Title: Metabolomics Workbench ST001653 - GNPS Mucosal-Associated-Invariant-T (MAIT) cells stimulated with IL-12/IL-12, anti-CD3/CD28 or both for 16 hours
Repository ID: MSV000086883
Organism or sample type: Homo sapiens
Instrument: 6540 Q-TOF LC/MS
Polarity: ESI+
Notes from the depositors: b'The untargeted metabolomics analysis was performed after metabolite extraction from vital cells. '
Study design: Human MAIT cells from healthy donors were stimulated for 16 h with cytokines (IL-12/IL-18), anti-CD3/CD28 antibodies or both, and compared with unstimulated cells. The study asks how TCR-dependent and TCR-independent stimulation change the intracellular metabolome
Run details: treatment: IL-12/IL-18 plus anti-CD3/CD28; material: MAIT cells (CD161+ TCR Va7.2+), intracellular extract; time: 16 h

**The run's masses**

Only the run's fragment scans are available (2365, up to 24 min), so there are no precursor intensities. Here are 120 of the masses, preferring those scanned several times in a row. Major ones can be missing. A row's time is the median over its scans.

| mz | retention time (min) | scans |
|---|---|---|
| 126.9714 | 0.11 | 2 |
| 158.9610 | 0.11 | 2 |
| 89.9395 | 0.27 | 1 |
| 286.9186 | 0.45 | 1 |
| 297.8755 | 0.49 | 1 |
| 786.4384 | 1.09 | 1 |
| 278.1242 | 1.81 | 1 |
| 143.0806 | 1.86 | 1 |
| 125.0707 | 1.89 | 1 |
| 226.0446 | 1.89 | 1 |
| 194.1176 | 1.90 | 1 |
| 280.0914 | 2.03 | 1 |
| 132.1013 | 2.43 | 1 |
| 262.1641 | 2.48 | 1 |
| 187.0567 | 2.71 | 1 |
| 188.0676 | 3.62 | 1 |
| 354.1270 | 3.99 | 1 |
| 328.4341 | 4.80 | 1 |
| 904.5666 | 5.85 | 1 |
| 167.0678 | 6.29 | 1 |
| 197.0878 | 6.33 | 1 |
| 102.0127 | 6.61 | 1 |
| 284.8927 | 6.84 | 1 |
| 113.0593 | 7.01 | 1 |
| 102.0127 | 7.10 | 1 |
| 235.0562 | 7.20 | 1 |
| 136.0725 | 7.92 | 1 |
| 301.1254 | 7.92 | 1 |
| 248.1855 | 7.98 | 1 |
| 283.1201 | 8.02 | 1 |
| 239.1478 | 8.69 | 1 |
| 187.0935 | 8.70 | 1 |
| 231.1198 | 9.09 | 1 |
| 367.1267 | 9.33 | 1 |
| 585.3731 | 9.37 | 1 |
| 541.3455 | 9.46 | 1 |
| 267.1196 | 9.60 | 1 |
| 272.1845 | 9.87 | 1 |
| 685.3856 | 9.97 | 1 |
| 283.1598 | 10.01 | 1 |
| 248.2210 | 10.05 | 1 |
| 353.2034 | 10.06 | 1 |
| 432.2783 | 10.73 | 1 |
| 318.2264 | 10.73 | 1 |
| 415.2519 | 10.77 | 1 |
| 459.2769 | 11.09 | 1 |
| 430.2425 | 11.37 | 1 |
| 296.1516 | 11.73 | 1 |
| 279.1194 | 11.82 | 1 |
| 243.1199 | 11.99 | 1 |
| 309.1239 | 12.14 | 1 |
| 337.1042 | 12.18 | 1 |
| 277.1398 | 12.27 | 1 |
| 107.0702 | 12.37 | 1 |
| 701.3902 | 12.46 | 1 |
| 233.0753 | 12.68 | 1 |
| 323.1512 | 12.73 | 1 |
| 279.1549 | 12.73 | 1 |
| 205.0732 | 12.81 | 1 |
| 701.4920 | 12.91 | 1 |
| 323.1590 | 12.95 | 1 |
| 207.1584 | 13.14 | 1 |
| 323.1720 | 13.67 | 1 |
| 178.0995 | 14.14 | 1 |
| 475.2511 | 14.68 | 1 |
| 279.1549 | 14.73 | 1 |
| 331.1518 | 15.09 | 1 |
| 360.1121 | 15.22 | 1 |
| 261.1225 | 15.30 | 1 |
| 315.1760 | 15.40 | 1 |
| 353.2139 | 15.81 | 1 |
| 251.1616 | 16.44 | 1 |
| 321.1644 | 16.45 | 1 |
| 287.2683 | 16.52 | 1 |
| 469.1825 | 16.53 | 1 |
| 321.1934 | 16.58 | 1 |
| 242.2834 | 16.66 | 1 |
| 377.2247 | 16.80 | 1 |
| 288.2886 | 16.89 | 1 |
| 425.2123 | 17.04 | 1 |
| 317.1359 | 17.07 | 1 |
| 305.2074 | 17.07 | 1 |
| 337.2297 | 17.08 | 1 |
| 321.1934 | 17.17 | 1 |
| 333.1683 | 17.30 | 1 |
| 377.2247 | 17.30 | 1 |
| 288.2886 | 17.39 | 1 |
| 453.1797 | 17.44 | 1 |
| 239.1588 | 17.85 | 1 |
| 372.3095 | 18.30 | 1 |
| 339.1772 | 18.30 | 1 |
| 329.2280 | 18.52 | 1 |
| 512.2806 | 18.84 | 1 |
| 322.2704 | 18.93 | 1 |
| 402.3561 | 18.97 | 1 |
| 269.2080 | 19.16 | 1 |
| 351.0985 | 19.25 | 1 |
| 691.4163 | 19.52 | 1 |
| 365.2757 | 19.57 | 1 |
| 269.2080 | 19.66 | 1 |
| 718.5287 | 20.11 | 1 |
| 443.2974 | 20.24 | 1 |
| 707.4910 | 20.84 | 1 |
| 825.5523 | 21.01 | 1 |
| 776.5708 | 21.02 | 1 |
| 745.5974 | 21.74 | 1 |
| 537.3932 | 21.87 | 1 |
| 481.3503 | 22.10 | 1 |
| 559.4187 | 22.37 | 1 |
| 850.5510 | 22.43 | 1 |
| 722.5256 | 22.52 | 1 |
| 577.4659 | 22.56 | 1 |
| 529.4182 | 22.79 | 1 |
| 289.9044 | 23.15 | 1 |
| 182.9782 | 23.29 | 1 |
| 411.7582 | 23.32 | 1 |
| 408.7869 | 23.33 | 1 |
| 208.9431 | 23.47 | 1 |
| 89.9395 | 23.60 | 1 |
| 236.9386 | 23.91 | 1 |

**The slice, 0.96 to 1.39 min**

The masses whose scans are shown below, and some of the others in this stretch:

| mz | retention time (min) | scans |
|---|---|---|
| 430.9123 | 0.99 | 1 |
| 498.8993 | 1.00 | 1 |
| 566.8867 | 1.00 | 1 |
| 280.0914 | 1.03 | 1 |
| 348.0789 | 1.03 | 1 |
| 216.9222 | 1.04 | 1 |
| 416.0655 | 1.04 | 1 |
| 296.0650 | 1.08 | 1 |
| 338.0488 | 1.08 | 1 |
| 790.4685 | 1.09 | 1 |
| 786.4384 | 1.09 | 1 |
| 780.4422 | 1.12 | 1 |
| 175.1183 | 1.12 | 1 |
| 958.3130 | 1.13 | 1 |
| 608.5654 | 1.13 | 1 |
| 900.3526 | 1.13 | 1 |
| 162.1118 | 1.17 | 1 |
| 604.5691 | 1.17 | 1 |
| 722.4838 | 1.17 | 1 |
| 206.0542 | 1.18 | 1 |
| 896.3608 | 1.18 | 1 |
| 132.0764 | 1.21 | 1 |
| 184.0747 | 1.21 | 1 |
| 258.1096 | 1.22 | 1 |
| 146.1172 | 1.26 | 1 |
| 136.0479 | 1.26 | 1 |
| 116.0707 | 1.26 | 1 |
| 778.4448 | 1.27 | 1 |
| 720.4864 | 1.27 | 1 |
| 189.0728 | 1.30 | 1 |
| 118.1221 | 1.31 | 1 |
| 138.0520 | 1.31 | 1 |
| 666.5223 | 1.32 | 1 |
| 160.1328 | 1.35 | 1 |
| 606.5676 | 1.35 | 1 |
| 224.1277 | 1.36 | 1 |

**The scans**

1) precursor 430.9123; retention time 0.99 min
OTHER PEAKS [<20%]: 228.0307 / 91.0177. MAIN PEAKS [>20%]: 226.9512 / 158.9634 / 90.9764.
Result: Reads as salt cluster ion. (p = 0.80)

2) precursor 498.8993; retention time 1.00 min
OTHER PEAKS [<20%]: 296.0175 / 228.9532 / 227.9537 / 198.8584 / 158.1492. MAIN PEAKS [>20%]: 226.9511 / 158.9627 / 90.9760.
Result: Reads as salt cluster ion. (p = 0.96)

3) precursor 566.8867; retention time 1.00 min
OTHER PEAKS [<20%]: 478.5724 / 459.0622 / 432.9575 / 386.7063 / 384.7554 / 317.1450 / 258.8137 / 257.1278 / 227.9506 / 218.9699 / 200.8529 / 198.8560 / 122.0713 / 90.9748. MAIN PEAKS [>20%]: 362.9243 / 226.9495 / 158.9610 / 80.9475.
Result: Reads as salt cluster ion. (p = 0.65)

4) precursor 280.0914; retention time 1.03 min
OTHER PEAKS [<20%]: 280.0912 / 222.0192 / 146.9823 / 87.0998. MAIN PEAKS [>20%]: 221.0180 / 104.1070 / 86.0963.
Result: Neutral formula C8H20NO6P ([M+Na]+); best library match Glycero-3-phosphocholine, SMILES C[N+](C)(C)CCOP(=O)([O-])OCC(O)CO. No standard was run, so an isomer is possible.
Peaks: m/z 86.0963 C5H12N+ loss of C3H8NaO6P | m/z 104.1070 C5H14NO+ choline | m/z 146.9823 C2H5NaO4P+ loss of C6H15NO2 | m/z 221.0180 C5H11NaO6P+ from *CCOP(=O)([O-])OCC(O)CO | m/z 280.0912 C8H20NNaO6P+ precursor

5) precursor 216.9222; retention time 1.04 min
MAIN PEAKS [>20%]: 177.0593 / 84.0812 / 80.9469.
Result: Probably not a sample metabolite as such: salt cluster ion, C2O2ClF3Na3+. A better scan would help confirm this. (p = 0.95)

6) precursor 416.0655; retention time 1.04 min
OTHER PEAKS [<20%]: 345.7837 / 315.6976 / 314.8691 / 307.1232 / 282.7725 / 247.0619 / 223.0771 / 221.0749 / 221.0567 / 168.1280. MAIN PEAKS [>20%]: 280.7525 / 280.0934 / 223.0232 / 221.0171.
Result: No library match. No formula scored well.

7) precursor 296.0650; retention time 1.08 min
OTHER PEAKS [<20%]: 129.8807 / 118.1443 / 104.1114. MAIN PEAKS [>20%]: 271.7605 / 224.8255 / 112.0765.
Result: Comes out with scan 4, and together they fit one molecule, C8H20NO6P, as [M+Na]+ there and [M+K]+ here. The ion is then C8H20KNO6P+.

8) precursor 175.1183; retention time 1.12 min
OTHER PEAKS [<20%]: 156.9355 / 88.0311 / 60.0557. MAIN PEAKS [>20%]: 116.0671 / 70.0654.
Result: [M+H]+ of C6H14N4O2; a weak lead is Arginine, NC(N)=NCCCC(N)C(=O)O or something close to it. (p = 0.64). Class: Carboxylic acids and derivatives.
Ranked candidates for C6H14N4O2 [M+H]+: Arginine, NC(N)=NCCCC(N)C(=O)O 0.32 | none of these 0.68
Peaks: m/z 70.0654 C4H8N+ loss of C2H7N3O2

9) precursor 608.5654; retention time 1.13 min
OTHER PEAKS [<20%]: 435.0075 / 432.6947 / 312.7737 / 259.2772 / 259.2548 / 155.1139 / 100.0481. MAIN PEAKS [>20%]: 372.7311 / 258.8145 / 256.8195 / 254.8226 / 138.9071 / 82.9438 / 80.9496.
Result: Reads as inorganic or metal-containing ion. (p = 0.80)

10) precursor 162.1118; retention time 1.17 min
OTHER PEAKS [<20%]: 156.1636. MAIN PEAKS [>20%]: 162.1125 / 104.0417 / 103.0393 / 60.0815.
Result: The ion is C7H16NO3+. (p = 0.99).
Peaks: m/z 60.0815 C3H10N+ loss of C4H6O3 | m/z 103.0393 C4H7O3+ loss of C3H9N | m/z 162.1125 C7H16NO3+ precursor

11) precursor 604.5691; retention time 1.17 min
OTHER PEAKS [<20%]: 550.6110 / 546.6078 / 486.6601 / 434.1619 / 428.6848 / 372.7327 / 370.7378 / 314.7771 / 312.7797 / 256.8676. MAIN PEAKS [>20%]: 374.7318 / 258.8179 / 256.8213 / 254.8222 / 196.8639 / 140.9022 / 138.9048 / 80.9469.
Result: Reads as inorganic or metal-containing ion. (p = 0.80)

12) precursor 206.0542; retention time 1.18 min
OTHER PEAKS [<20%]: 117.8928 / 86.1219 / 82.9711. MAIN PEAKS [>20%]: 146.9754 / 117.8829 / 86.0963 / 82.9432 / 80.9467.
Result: The ion is C5H14NNaO4P+. Another ion of the same compound would help confirm this. Much of the strong signal is not assigned to this ion.

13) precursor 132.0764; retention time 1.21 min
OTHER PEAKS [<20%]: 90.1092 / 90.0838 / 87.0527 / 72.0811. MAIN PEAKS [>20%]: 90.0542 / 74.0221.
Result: Likely formula C4H9N3O2 ([M+H]+, ion C4H10N3O2+). A better scan would help confirm this. (p = 0.88).
Ranked candidates for C4H9N3O2 [M+H]+: Creatine, CN(CC(=O)O)C(=N)N 0.19 | 2-carbamimidamidopropanoic acid, CC(NC(=N)N)C(=O)O 0.03 | none of these 0.78
Peaks: m/z 90.0542 C3H8NO2+ loss of CH2N2

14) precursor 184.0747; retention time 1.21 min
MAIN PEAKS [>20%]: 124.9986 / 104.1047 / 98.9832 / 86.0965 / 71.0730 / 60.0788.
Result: C5H15NO4P, seen as [M]+; assigned to Phosphocholine, C[N+](C)(C)CCOP(=O)([O-])O. (p = 0.97).
Ranked candidates for C5H14NO4P [M]+: Phosphocholine, C[N+](C)(C)CCOP(=O)([O-])O 0.97 | none of these 0.03
Peaks: m/z 86.0965 C5H12N+ loss of H3PO4 | m/z 98.9832 H4O4P+ loss of C5H11N

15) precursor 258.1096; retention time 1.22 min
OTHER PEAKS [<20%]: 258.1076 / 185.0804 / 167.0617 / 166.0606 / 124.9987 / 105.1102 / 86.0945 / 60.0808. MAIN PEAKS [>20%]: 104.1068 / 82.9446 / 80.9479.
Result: The ion is C8H21NO6P+. (p = 0.96). Class: Glycerophospholipids. A better scan would help confirm this.
Peaks: m/z 60.0808 C3H10N+ loss of C5H11O6P | m/z 104.1068 C5H14NO+ loss of C3H7O5P | m/z 124.9987 C2H6O4P+ loss of C6H15NO2 | m/z 258.1076 C8H21NO6P+ precursor

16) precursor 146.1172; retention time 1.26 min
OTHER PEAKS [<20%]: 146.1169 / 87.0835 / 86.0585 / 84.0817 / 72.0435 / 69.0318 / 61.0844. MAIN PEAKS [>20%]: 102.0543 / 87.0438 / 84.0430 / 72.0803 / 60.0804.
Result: The ion is C7H16NO2+. (p = 1.00).
Peaks: m/z 60.0804 C3H10N+ loss of C4H6O2 | m/z 72.0435 C3H6NO+ loss of C4H10O | m/z 72.0803 C4H10N+ loss of C3H6O2 | m/z 87.0438 C4H7O2+ loss of C3H9N | m/z 102.0543 C4H8NO2+ loss of C3H8 | m/z 146.1169 C7H16NO2+ precursor

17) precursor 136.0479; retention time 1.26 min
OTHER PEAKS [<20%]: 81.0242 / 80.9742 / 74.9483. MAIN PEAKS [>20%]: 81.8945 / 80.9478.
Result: Best ion formula, uncertain: C4H7N3NaO+. Another ion of the same compound would help confirm this. Much of the strong signal is not assigned to this ion.

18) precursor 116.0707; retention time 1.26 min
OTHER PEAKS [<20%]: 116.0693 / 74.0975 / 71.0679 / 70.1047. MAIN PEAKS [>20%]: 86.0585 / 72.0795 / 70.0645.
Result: Likely formula C5H9NO2 ([M+H]+, ion C5H10NO2+). (p = 0.85). Class: Carboxylic acids and derivatives. A better scan would help confirm this.
Ranked candidates for C5H9NO2 [M+H]+: Proline, O=C(O)C1CCCN1 0.39 | Allylglycine, C=CCC(N)C(=O)O 0.04 | none of these 0.57
Peaks: m/z 70.0645 C4H8N+ loss of CH2O2 | m/z 116.0693 C5H10NO2+ precursor

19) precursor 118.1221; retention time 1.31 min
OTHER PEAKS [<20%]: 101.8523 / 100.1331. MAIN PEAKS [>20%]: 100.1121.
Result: Likely formula C6H15NO ([M+H]+, ion C6H16NO+). (p = 0.91). Class: Organonitrogen compounds. A better scan would help confirm this.
Ranked candidates for C6H15NO [M+H]+: N,N-Diethylethanolamine, CCN(CC)CCO 0.19 | none of these 0.81
Peaks: m/z 100.1121 C6H14N+ loss of H2O

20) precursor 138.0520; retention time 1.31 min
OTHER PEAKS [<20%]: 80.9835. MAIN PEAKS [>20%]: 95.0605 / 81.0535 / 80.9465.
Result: Elutes with scan 18, and the two masses fit one molecule, C5H9NO2, as [M+H]+ there and [M+Na]+ here. That would make the ion C5H9NNaO2+.

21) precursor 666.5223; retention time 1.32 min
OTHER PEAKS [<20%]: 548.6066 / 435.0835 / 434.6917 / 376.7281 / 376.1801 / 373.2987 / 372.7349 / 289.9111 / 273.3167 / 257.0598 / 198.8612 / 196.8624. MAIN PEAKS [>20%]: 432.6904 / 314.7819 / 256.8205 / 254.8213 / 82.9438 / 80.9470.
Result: Reads as inorganic or metal-containing ion. (p = 0.65)

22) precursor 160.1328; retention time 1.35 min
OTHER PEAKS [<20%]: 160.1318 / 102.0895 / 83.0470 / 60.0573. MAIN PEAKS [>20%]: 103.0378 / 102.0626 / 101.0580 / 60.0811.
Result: The ion is C8H18NO2+. A better scan would help confirm this.

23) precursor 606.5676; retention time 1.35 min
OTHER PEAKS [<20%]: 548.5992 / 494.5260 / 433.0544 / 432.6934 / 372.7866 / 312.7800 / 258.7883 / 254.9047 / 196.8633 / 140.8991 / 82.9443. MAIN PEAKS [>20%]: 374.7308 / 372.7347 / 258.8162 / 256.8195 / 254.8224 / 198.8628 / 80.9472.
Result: Reads as inorganic or metal-containing ion. (p = 0.80)

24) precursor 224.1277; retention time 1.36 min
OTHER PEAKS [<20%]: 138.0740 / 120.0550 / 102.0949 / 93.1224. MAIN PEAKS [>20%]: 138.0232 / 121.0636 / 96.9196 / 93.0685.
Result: Best ion formula, uncertain: C12H18NO3+.

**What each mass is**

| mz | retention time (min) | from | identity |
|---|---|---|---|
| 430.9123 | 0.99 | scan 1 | probably a salt cluster ion |
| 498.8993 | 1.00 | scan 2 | probably a salt cluster ion |
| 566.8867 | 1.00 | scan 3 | probably a salt cluster ion |
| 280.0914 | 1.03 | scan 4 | putatively Glycero-3-phosphocholine, C8H20NO6P [M+Na]+ |
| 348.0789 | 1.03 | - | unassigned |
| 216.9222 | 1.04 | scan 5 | probably a salt cluster ion |
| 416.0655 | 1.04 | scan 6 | unassigned |
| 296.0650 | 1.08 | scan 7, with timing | probably [M+K]+ of the molecule that gives 280.0914 (putatively Glycero-3-phosphocholine) |
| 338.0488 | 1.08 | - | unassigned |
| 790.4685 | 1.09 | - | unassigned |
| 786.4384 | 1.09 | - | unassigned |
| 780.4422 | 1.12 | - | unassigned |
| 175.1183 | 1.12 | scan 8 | tentatively Arginine or an isomer, C6H14N4O2 [M+H]+ |
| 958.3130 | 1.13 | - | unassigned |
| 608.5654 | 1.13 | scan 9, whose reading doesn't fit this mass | unassigned |
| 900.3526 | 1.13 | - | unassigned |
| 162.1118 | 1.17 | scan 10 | C7H16NO3+ |
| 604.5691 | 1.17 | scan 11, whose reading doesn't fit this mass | unassigned |
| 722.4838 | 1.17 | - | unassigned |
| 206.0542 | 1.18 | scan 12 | probably C5H14NNaO4P+ (the spectrum may be mixed) |
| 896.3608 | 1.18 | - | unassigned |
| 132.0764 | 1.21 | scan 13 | probably C4H9N3O2 [M+H]+ |
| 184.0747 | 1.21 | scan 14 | Phosphocholine, C5H15NO4P [M]+ |
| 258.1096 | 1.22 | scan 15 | probably C8H21NO6P+ |
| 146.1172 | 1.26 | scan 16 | C7H16NO2+ |
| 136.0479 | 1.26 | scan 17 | tentatively C4H7N3NaO+ (the spectrum may be mixed) |
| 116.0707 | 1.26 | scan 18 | probably C5H9NO2 [M+H]+ |
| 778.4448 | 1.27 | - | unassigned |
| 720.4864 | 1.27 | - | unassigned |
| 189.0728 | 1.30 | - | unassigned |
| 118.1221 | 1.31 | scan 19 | probably C6H15NO [M+H]+ |
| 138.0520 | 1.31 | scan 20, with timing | probably [M+Na]+ of the molecule that gives 116.0707 (C5H9NO2) |
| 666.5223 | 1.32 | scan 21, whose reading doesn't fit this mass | unassigned |
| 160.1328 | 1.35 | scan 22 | probably C8H18NO2+ |
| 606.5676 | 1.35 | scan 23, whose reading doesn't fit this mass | unassigned |
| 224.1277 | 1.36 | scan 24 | tentatively C12H18NO3+ |

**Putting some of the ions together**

- At 1.03 min, 2 masses probably come from one molecule, putatively Glycero-3-phosphocholine (C8H20NO6P): 280.0914 [M+Na]+ and 296.0650 [M+K]+.
- At 1.26 min, 2 masses probably come from one molecule, C5H9NO2: 116.0707 [M+H]+ and 138.0520 [M+Na]+.